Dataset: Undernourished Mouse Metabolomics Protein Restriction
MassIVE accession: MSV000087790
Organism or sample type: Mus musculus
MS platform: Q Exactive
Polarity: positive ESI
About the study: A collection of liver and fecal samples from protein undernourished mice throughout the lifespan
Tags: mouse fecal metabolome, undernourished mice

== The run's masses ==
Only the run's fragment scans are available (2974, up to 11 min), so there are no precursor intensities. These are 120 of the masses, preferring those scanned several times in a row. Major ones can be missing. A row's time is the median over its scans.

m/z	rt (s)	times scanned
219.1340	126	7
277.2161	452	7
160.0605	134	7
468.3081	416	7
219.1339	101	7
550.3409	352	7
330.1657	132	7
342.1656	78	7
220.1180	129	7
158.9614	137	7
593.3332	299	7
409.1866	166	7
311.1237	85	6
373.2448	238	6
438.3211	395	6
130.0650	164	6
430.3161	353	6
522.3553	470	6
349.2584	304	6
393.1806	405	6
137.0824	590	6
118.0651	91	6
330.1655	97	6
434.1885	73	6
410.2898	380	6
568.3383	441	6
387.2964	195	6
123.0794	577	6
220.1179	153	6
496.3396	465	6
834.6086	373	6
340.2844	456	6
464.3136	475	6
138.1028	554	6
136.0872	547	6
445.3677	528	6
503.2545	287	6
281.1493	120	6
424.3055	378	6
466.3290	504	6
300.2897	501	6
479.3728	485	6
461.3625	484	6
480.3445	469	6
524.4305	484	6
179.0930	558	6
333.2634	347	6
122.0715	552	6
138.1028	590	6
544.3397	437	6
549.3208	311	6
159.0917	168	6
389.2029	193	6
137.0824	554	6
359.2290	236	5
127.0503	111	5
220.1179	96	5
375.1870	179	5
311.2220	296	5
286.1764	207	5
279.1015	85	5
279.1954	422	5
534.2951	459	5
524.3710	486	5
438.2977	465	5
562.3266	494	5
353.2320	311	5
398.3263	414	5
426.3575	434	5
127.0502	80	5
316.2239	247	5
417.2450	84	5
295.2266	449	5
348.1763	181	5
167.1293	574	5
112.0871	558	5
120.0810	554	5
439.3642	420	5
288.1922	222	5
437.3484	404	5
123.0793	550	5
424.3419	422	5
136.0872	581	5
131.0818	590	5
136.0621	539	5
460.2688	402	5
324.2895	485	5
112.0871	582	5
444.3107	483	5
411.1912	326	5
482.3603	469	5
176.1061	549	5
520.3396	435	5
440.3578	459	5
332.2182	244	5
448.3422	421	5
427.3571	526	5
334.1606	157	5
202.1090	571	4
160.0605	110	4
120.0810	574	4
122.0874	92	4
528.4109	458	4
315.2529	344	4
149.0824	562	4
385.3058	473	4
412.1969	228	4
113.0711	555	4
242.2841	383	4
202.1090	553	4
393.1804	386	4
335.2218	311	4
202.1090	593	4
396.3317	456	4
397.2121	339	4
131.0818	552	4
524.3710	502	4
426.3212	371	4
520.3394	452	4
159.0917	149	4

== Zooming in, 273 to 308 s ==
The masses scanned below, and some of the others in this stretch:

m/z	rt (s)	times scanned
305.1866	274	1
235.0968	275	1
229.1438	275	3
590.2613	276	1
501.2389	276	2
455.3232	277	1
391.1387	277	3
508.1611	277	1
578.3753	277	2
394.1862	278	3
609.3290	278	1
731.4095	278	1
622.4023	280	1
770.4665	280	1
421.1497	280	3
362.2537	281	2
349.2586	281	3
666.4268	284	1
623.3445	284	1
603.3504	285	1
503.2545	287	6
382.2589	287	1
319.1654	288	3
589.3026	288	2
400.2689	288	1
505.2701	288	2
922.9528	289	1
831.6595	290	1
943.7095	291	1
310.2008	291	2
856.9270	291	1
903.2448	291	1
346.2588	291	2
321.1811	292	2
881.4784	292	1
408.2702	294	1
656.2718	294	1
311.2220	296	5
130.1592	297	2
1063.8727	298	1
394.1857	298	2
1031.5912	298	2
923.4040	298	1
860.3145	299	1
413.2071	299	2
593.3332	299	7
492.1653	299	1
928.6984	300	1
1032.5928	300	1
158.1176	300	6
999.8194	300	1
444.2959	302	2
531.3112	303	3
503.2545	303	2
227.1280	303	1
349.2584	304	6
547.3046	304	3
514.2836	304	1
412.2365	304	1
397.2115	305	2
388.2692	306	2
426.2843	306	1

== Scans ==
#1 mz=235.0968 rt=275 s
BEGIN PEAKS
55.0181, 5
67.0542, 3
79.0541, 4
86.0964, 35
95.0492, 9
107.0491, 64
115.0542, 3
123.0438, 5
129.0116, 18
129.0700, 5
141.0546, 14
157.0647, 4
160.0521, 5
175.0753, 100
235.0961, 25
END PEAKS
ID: Mass differences fit C2H4O2 to 175.0753. Small ions: 141.0546 C7H9O3+, 107.0491 C7H7O+, 95.0492 C6H7O+, 86.0964 C5H12N+. Commonly read as 86.0964 (leucine or isoleucine immonium), though other structures fit.

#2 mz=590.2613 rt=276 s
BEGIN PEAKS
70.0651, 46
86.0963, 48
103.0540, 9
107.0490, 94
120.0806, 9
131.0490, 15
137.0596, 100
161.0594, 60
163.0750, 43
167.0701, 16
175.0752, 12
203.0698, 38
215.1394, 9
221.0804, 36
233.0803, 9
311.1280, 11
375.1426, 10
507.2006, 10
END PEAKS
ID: Tentative composition C31H36N5O7+. Estimated probability 0.54.
Peak assignments: 70.0651 C4H8N+; 86.0963 C5H12N+; 103.0540 C8H7+; 107.0490 C7H7O+; 120.0806 C8H10N+; 131.0490 C9H7O+; 137.0596 C8H9O2+; 161.0594 C10H9O2+; 163.0750 C10H11O2+; 167.0701 C9H11O3+; 175.0752 C11H11O2+; 203.0698 C12H11O3+; 215.1394 C10H19N2O3+; 221.0804 C12H13O4+; 233.0803 C13H13O4+; 375.1426 C20H23O7+; 507.2006 C30H27N4O4+

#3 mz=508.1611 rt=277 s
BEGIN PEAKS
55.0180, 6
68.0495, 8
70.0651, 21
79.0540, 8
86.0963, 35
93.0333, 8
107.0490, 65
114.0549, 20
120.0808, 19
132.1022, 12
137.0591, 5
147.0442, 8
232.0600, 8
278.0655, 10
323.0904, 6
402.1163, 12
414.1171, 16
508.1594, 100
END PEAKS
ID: Candidate ion formulas, none certain: C27H26NO9+ 0.62; C22H31NNaO9S+ 0.09. Assuming C27H26NO9+: fragments: 414.1171 C21H20NO8+, 323.0904 C19H15O5+, 278.0655 C13H12NO6+, 232.0600 C12H10NO4+, 147.0442 C9H7O2+, 137.0591 C8H9O2+, 132.1022 C6H14NO2+, 120.0808 C8H10N+, 114.0549 C5H8NO2+, 107.0490 C7H7O+, 93.0333 C6H5O+, 86.0963 C5H12N+, 79.0540 C6H7+, 70.0651 C4H8N+, 68.0495 C4H6N+, 55.0180 C3H3O+.

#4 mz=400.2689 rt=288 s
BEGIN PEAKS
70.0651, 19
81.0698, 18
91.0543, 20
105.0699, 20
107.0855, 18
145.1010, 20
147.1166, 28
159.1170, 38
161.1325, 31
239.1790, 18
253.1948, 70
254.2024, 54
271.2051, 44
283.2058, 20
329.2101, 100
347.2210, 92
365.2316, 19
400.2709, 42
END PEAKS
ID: Tentatively CC12CCC(O)CC1CCC1C2C(O)CC2(C)C1CCC2(O)C(O)C(=O)O or a related isomer (C21H34O6, [M+NH4]+). Estimated probability 0.52.
Candidates for C21H34O6 [M+NH4]+, with the chance of each: CC12CCC(O)CC1CCC1C2C(O)CC2(C)C1CCC2(O)C(O)C(=O)O (0.37); other (0.63)
Peak assignments: 81.0698 C6H9+; 91.0543 C7H7+; 105.0699 C8H9+; 107.0855 C8H11+; 145.1010 C11H13+; 147.1166 C11H15+; 159.1170 C12H15+; 161.1325 C12H17+; 239.1790 C18H23+; 253.1948 C19H25+; 254.2024 C19H26+•; 271.2051 C19H27O+; 283.2058 C20H27O+; 329.2101 C21H29O3+; 347.2210 C21H31O4+ (loss of 2 H2O + NH3); 365.2316 C21H33O5+ (loss of H2O + NH3); 400.2709 precursor

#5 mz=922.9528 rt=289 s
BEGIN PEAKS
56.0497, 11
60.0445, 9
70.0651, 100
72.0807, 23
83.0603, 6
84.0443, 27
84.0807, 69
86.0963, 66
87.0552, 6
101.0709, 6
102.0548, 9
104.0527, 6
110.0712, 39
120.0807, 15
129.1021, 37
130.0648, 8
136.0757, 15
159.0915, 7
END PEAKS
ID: Small ions: 159.0915 C10H11N2+, 136.0757 C8H10NO+, 130.0648 C9H8N+, 129.1021 C6H13N2O+, 120.0807 C8H10N+, 110.0712 C5H8N3+, 102.0548 C4H8NO2+, 101.0709 C4H9N2O+, 87.0552 C3H7N2O+, 86.0963 C5H12N+, 84.0807 C5H10N+, 84.0443 C4H6NO+, 83.0603 C4H7N2+, 72.0807 C4H10N+, 70.0651 C4H8N+, 60.0445 C2H6NO+, 56.0497 C3H6N+. Commonly read as 120.0807 (phenylalanine immonium), 110.0712 (histidine immonium), 86.0963 (leucine or isoleucine immonium), though other structures fit.

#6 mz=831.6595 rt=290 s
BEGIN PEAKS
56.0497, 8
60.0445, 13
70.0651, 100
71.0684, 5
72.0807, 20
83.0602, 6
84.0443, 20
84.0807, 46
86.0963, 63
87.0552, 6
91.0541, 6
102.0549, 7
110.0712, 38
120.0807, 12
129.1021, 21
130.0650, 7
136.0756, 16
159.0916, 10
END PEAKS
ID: Small ions: 159.0916 C10H11N2+, 136.0756 C8H10NO+, 130.0650 C9H8N+, 129.1021 C6H13N2O+, 120.0807 C8H10N+, 110.0712 C5H8N3+, 102.0549 C4H8NO2+, 91.0541 C7H7+, 87.0552 C3H7N2O+, 86.0963 C5H12N+, 84.0807 C5H10N+, 84.0443 C4H6NO+, 83.0602 C4H7N2+, 72.0807 C4H10N+, 70.0651 C4H8N+, 60.0445 C2H6NO+, 56.0497 C3H6N+. Commonly read as 136.0756 (tyrosine immonium), 110.0712 (histidine immonium), 86.0963 (leucine or isoleucine immonium), though other structures fit.

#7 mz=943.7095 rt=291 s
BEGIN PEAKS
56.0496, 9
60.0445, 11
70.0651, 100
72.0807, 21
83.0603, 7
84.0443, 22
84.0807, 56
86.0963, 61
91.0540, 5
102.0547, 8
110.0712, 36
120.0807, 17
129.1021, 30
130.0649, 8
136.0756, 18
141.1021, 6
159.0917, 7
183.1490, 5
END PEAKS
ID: Small ions: 159.0917 C10H11N2+, 141.1021 C7H13N2O+, 136.0756 C8H10NO+, 130.0649 C9H8N+, 129.1021 C6H13N2O+, 120.0807 C8H10N+, 110.0712 C5H8N3+, 102.0547 C4H8NO2+, 91.0540 C7H7+, 86.0963 C5H12N+, 84.0807 C5H10N+, 84.0443 C4H6NO+, 83.0603 C4H7N2+, 72.0807 C4H10N+, 70.0651 C4H8N+, 60.0445 C2H6NO+, 56.0496 C3H6N+. Commonly read as 136.0756 (tyrosine immonium), 120.0807 (phenylalanine immonium), 110.0712 (histidine immonium), though other structures fit.

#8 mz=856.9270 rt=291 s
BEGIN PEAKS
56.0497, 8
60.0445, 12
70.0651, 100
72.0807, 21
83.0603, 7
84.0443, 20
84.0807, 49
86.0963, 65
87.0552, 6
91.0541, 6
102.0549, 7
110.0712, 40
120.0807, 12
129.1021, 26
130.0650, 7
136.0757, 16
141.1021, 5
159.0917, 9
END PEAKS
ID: Small ions: 159.0917 C10H11N2+, 141.1021 C7H13N2O+, 136.0757 C8H10NO+, 130.0650 C9H8N+, 129.1021 C6H13N2O+, 120.0807 C8H10N+, 110.0712 C5H8N3+, 102.0549 C4H8NO2+, 91.0541 C7H7+, 87.0552 C3H7N2O+, 86.0963 C5H12N+, 84.0807 C5H10N+, 84.0443 C4H6NO+, 83.0603 C4H7N2+, 72.0807 C4H10N+, 70.0651 C4H8N+, 60.0445 C2H6NO+, 56.0497 C3H6N+. Commonly read as 136.0757 (tyrosine immonium), 110.0712 (histidine immonium), 86.0963 (leucine or isoleucine immonium), though other structures fit.

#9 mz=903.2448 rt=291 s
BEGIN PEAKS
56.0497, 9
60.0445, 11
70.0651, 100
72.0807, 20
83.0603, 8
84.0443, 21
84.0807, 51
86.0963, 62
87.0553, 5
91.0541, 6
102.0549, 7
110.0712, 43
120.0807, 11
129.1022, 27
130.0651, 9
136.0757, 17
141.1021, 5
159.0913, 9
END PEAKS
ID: Small ions: 159.0913 C10H11N2+, 141.1021 C7H13N2O+, 136.0757 C8H10NO+, 130.0651 C9H8N+, 129.1022 C6H13N2O+, 120.0807 C8H10N+, 110.0712 C5H8N3+, 102.0549 C4H8NO2+, 91.0541 C7H7+, 87.0553 C3H7N2O+, 86.0963 C5H12N+, 84.0807 C5H10N+, 84.0443 C4H6NO+, 83.0603 C4H7N2+, 72.0807 C4H10N+, 70.0651 C4H8N+, 60.0445 C2H6NO+, 56.0497 C3H6N+. Commonly read as 136.0757 (tyrosine immonium), 110.0712 (histidine immonium), 86.0963 (leucine or isoleucine immonium), though other structures fit.

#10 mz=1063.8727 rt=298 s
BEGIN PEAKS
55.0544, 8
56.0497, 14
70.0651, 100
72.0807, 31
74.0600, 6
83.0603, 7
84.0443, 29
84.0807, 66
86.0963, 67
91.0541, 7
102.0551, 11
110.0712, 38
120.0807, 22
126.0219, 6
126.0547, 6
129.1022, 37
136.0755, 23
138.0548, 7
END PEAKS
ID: Small ions: 138.0548 C7H8NO2+, 136.0755 C8H10NO+, 129.1022 C6H13N2O+, 126.0547 C6H8NO2+, 120.0807 C8H10N+, 110.0712 C5H8N3+, 102.0551 C4H8NO2+, 91.0541 C7H7+, 86.0963 C5H12N+, 84.0807 C5H10N+, 84.0443 C4H6NO+, 83.0603 C4H7N2+, 74.0600 C3H8NO+, 72.0807 C4H10N+, 70.0651 C4H8N+, 56.0497 C3H6N+, 55.0544 C4H7+. Commonly read as 136.0755 (tyrosine immonium), 120.0807 (phenylalanine immonium), 110.0712 (histidine immonium), though other structures fit.

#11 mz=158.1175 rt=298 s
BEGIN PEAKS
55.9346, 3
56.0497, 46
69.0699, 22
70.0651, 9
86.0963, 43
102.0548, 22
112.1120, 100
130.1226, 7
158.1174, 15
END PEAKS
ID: C8H16NO2+; most likely C8H15NO2 as [M+H]+. No structure assigned. Estimated probability 0.87.
Candidates for C8H15NO2 [M+H]+, with the chance of each: 2-(ethenylamino)-4-methylpentanoic acid, C=CNC(CC(C)C)C(=O)O (0.13); 2-methyl-4-(2-methylpropyl)-1,3-oxazolidin-5-one, CC(C)CC1NC(C)OC1=O (0.04); other (0.83)
Peak assignments: 56.0497 C3H6N+; 69.0699 C5H9+ (loss of C3H7NO2); 70.0651 C4H8N+ (loss of C4H8O2); 86.0963 C5H12N+ (loss of C3H4O2); 102.0548 C4H8NO2+ (loss of C4H8); 112.1120 C7H14N+ (loss of CH2O2); 130.1226 C7H16NO+ (loss of CO); 158.1174 precursor

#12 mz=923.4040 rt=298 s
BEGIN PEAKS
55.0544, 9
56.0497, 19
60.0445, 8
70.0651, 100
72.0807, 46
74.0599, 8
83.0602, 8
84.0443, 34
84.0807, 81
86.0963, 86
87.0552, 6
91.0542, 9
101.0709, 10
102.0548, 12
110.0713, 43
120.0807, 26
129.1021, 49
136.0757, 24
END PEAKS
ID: Small ions: 136.0757 C8H10NO+, 129.1021 C6H13N2O+, 120.0807 C8H10N+, 110.0713 C5H8N3+, 102.0548 C4H8NO2+, 101.0709 C4H9N2O+, 91.0542 C7H7+, 87.0552 C3H7N2O+, 86.0963 C5H12N+, 84.0807 C5H10N+, 84.0443 C4H6NO+, 83.0602 C4H7N2+, 74.0599 C3H8NO+, 72.0807 C4H10N+, 70.0651 C4H8N+, 60.0445 C2H6NO+, 56.0497 C3H6N+, 55.0544 C4H7+. Commonly read as 136.0757 (tyrosine immonium), 120.0807 (phenylalanine immonium), 110.0713 (histidine immonium), though other structures fit.

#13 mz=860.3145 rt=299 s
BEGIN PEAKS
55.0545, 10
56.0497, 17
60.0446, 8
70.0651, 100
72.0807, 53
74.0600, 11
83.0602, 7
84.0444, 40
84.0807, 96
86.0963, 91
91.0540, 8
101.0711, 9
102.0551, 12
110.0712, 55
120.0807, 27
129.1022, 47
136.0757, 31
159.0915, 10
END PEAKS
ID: Small ions: 159.0915 C10H11N2+, 136.0757 C8H10NO+, 129.1022 C6H13N2O+, 120.0807 C8H10N+, 110.0712 C5H8N3+, 102.0551 C4H8NO2+, 101.0711 C4H9N2O+, 91.0540 C7H7+, 86.0963 C5H12N+, 84.0807 C5H10N+, 84.0444 C4H6NO+, 83.0602 C4H7N2+, 74.0600 C3H8NO+, 72.0807 C4H10N+, 70.0651 C4H8N+, 60.0446 C2H6NO+, 56.0497 C3H6N+, 55.0545 C4H7+. Commonly read as 136.0757 (tyrosine immonium), 120.0807 (phenylalanine immonium), 110.0712 (histidine immonium), though other structures fit.

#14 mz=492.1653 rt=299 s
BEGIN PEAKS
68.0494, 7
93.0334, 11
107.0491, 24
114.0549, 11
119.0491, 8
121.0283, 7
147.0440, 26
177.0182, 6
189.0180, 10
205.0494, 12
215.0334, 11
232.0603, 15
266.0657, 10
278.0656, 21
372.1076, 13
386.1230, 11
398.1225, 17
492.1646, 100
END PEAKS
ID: C27H26NO8+; most likely C27H25NO8 as [M+H]+. No structure assigned. Estimated probability 0.76.
Peak assignments: 68.0494 C4H6N+; 93.0334 C6H5O+; 107.0491 C7H7O+; 114.0549 C5H8NO2+; 119.0491 C8H7O+; 121.0283 C7H5O2+; 147.0440 C9H7O2+; 177.0182 C9H5O4+; 205.0494 C11H9O4+; 215.0334 C12H7O4+; 232.0603 C12H10NO4+; 266.0657 C12H12NO6+; 278.0656 C13H12NO6+; 372.1076 C19H18NO7+; 386.1230 C20H20NO7+; 398.1225 C21H20NO7+ (loss of C6H6O); 492.1646 precursor

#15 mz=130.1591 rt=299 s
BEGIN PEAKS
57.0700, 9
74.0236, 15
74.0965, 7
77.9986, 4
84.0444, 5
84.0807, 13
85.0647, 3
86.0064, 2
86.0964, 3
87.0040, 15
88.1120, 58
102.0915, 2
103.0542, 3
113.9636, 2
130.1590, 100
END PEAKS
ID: Ion formula C8H20N+; adduct and structure open. Estimated probability 1.00.
Peak assignments: 57.0700 C4H9+ (loss of C4H11N); 74.0965 C4H12N+ (loss of C4H8); 86.0964 C5H12N+ (loss of C3H8); 88.1120 C5H14N+ (loss of C3H6); 130.1590 precursor

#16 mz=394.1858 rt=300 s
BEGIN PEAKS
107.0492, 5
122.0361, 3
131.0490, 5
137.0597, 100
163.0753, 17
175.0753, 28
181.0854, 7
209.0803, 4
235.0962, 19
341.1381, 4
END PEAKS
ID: C20H28NO7+; most likely C20H24O7 as [M+NH4]+. No structure assigned. Estimated probability 0.95.
Peak assignments: 107.0492 C7H7O+; 131.0490 C9H7O+; 137.0597 C8H9O2+; 163.0753 C10H11O2+; 175.0753 C11H11O2+; 181.0854 C10H13O3+; 235.0962 C13H15O4+

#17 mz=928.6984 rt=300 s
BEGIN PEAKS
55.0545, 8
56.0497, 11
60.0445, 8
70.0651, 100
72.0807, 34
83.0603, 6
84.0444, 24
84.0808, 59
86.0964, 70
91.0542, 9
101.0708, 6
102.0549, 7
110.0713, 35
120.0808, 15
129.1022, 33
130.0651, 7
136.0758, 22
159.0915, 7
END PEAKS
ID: Small ions: 159.0915 C10H11N2+, 136.0758 C8H10NO+, 130.0651 C9H8N+, 129.1022 C6H13N2O+, 120.0808 C8H10N+, 110.0713 C5H8N3+, 102.0549 C4H8NO2+, 101.0708 C4H9N2O+, 91.0542 C7H7+, 86.0964 C5H12N+, 84.0808 C5H10N+, 84.0444 C4H6NO+, 83.0603 C4H7N2+, 72.0807 C4H10N+, 70.0651 C4H8N+, 60.0445 C2H6NO+, 56.0497 C3H6N+, 55.0545 C4H7+. Commonly read as 136.0758 (tyrosine immonium), 120.0808 (phenylalanine immonium), 110.0713 (histidine immonium), though other structures fit.

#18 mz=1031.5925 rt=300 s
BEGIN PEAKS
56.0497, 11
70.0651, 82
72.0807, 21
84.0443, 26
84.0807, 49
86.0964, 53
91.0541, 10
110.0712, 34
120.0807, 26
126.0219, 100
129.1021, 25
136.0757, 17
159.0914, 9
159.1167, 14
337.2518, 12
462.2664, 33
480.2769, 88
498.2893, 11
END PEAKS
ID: Ion formula C52H91N2O14S2+; adduct and structure open. Estimated probability 0.97.
Peak assignments: 56.0497 C3H6N+; 70.0651 C4H8N+; 72.0807 C4H10N+; 84.0443 C4H6NO+; 84.0807 C5H10N+; 86.0964 C5H12N+; 91.0541 C7H7+; 120.0807 C8H10N+; 126.0219 C2H8NO3S+; 129.1021 C6H13N2O+; 136.0757 C8H10NO+; 159.0914 C10H11N2+; 159.1167 C12H15+; 462.2664 C26H40NO4S+

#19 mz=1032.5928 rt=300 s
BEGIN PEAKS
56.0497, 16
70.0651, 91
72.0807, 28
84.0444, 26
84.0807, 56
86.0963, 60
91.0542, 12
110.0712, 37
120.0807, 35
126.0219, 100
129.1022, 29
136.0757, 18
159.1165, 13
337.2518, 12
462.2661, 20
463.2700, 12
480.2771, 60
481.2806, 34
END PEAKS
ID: Ion formula C52H91N2O14S2+; adduct and structure open. The selected precursor is its M+1 isotope peak. Estimated probability 0.98.

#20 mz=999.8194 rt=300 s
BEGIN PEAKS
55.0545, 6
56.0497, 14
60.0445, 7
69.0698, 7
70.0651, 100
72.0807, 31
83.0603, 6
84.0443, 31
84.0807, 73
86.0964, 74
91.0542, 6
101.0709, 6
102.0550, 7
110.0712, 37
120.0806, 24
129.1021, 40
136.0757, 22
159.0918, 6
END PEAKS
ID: Small ions: 159.0918 C10H11N2+, 136.0757 C8H10NO+, 129.1021 C6H13N2O+, 120.0806 C8H10N+, 110.0712 C5H8N3+, 102.0550 C4H8NO2+, 101.0709 C4H9N2O+, 91.0542 C7H7+, 86.0964 C5H12N+, 84.0807 C5H10N+, 84.0443 C4H6NO+, 83.0603 C4H7N2+, 72.0807 C4H10N+, 70.0651 C4H8N+, 69.0698 C5H9+, 60.0445 C2H6NO+, 56.0497 C3H6N+, 55.0545 C4H7+. Commonly read as 136.0757 (tyrosine immonium), 120.0806 (phenylalanine immonium), 110.0712 (histidine immonium), though other structures fit.

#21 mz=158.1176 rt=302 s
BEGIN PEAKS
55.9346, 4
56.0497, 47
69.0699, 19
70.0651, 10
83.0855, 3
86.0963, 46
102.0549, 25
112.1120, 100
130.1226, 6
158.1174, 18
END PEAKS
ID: C8H16NO2+; most likely C8H15NO2 as [M+H]+. No structure assigned. Estimated probability 0.86.
Candidates for C8H15NO2 [M+H]+, with the chance of each: 2-(ethenylamino)-4-methylpentanoic acid, C=CNC(CC(C)C)C(=O)O (0.13); 2-methyl-4-(2-methylpropyl)-1,3-oxazolidin-5-one, CC(C)CC1NC(C)OC1=O (0.04); other (0.83)
Peak assignments: 56.0497 C3H6N+; 69.0699 C5H9+ (loss of C3H7NO2); 70.0651 C4H8N+ (loss of C4H8O2); 86.0963 C5H12N+ (loss of C3H4O2); 102.0549 C4H8NO2+ (loss of C4H8); 112.1120 C7H14N+ (loss of CH2O2); 130.1226 C7H16NO+ (loss of CO); 158.1174 precursor

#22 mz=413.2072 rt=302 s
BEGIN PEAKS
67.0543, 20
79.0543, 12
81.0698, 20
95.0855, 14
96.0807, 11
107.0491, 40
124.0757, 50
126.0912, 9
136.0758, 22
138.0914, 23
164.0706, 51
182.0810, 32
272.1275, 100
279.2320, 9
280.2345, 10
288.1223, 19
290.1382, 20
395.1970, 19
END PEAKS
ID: Tentative composition C23H29N2O5+. Estimated probability 0.69.
Peak assignments: 67.0543 C5H7+; 79.0543 C6H7+; 81.0698 C6H9+; 95.0855 C7H11+; 96.0807 C6H10N+; 107.0491 C7H7O+; 124.0757 C7H10NO+; 126.0912 C7H12NO+; 136.0758 C8H10NO+; 138.0914 C8H12NO+; 164.0706 C9H10NO2+; 182.0810 C9H12NO3+; 272.1275 C16H18NO3+; 288.1223 C16H18NO4+; 290.1382 C16H20NO4+; 395.1970 C23H27N2O4+ (loss of H2O)

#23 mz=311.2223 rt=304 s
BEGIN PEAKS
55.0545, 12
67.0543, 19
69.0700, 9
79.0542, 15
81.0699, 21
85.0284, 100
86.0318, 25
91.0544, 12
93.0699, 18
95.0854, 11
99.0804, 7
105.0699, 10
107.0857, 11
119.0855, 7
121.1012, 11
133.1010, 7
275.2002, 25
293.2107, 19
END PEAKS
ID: Ion formula C18H31O4+; adduct and structure open. Estimated probability 0.99.
Peak assignments: 55.0545 C4H7+; 67.0543 C5H7+; 69.0700 C5H9+; 79.0542 C6H7+; 81.0699 C6H9+; 85.0284 C4H5O2+; 91.0544 C7H7+; 93.0699 C7H9+; 95.0854 C7H11+; 99.0804 C6H11O+; 105.0699 C8H9+; 107.0857 C8H11+; 119.0855 C9H11+; 121.1012 C9H13+; 133.1010 C10H13+; 275.2002 C18H27O2+ (loss of 2 H2O); 293.2107 C18H29O3+ (loss of H2O)

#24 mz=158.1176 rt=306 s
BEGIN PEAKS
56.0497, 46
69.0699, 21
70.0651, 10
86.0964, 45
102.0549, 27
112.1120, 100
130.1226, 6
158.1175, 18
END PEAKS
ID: C8H16NO2+; most likely C8H15NO2 as [M+H]+. No structure assigned. Estimated probability 0.87.
Candidates for C8H15NO2 [M+H]+, with the chance of each: 2-(ethenylamino)-4-methylpentanoic acid, C=CNC(CC(C)C)C(=O)O (0.13); 2-methyl-4-(2-methylpropyl)-1,3-oxazolidin-5-one, CC(C)CC1NC(C)OC1=O (0.04); other (0.83)
Peak assignments: 56.0497 C3H6N+; 69.0699 C5H9+ (loss of C3H7NO2); 70.0651 C4H8N+ (loss of C4H8O2); 86.0964 C5H12N+ (loss of C3H4O2); 102.0549 C4H8NO2+ (loss of C4H8); 112.1120 C7H14N+ (loss of CH2O2); 130.1226 C7H16NO+ (loss of CO); 158.1175 precursor

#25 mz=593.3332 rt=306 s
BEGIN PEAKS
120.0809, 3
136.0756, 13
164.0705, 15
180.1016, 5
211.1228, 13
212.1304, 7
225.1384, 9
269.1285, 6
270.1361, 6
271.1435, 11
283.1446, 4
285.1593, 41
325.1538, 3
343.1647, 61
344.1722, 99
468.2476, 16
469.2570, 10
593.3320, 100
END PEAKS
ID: C33H45N4O6+; most likely C33H44N4O6 as [M+H]+. No structure assigned. Estimated probability 0.74.
Candidates for C33H44N4O6 [M+H]+, with the chance of each: CCC1=C(C)C(CC2=NC(=Cc3[nH]c(CC4NC(=O)C(C)C4CC)c(C)c3CCC(=O)O)C(CCC(=O)O)=C2C)NC1=O (in silico) (0.17); other (0.83)
Peak assignments: 136.0756 C8H10NO+; 164.0705 C9H10NO2+; 180.1016 C10H14NO2+; 211.1228 C14H15N2+; 225.1384 C15H17N2+; 269.1285 C16H17N2O2+; 271.1435 C16H19N2O2+; 283.1446 C17H19N2O2+; 285.1593 C17H21N2O2+; 343.1647 C19H23N2O4+; 344.1722 C19H24N2O4+•; 468.2476 C26H34N3O5+; 469.2570 C28H37O6+; 593.3320 precursor

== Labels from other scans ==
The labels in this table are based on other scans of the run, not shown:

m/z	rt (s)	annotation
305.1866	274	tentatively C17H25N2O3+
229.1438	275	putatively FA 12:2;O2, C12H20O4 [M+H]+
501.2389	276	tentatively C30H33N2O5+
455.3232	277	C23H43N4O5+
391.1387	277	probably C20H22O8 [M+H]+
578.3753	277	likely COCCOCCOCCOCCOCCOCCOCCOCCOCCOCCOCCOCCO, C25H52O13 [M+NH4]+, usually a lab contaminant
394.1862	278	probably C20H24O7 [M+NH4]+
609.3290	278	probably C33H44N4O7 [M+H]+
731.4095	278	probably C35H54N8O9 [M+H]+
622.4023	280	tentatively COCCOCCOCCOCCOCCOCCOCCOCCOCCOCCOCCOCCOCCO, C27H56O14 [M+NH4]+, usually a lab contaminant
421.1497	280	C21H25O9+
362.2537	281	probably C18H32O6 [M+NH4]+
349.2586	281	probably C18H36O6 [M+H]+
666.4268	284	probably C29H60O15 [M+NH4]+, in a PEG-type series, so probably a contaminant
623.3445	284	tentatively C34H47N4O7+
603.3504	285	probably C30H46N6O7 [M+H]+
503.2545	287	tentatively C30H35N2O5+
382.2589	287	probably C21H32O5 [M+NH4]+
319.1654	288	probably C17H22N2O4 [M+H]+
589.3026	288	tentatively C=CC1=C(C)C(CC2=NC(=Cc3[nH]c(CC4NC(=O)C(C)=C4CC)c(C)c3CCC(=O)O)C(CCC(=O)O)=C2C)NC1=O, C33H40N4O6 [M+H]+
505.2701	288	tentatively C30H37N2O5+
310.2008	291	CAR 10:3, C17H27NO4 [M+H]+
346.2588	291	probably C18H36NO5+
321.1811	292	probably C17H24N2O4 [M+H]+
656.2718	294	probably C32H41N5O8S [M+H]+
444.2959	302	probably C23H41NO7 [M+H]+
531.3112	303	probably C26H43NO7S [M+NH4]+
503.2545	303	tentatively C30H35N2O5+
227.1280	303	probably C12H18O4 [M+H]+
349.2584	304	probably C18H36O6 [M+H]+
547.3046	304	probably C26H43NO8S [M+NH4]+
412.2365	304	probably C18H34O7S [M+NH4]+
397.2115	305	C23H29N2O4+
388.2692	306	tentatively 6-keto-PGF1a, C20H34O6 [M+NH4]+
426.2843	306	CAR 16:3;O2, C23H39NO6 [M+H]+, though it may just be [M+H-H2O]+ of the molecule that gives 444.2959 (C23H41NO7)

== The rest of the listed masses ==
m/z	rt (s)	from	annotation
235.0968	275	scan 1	not assigned
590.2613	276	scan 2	tentatively C31H36N5O7+
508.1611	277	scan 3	not assigned
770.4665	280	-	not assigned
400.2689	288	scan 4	tentatively CC12CCC(O)CC1CCC1C2C(O)CC2(C)C1CCC2(O)C(O)C(=O)O or an isomer, C21H34O6 [M+NH4]+
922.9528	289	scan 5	not assigned
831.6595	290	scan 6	not assigned
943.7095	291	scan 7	not assigned
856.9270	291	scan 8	not assigned
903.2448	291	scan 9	not assigned
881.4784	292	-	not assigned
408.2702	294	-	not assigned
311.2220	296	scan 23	C18H31O4+
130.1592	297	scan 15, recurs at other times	C8H20N+ (perhaps background, or a peak's tail)
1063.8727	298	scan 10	not assigned
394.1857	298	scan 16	probably C20H24O7 [M+NH4]+
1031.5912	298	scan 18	C52H91N2O14S2+
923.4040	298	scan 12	not assigned
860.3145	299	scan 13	not assigned
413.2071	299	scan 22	tentatively C23H29N2O5+
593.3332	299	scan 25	probably C33H44N4O6 [M+H]+
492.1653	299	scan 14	probably C27H25NO8 [M+H]+
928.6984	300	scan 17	not assigned
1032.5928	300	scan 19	perhaps an isotope peak of C52H91N2O14S2+
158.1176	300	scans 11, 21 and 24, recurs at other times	probably C8H15NO2 [M+H]+ (perhaps background, or a peak's tail)
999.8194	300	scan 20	not assigned
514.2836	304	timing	probably [M+H]+ of the molecule that gives 531.3112 (C26H43NO7S)

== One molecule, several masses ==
- At 303 s, 2 masses probably come from one molecule, C26H43NO7S: 531.3112 [M+NH4]+ and 514.2836 [M+H]+.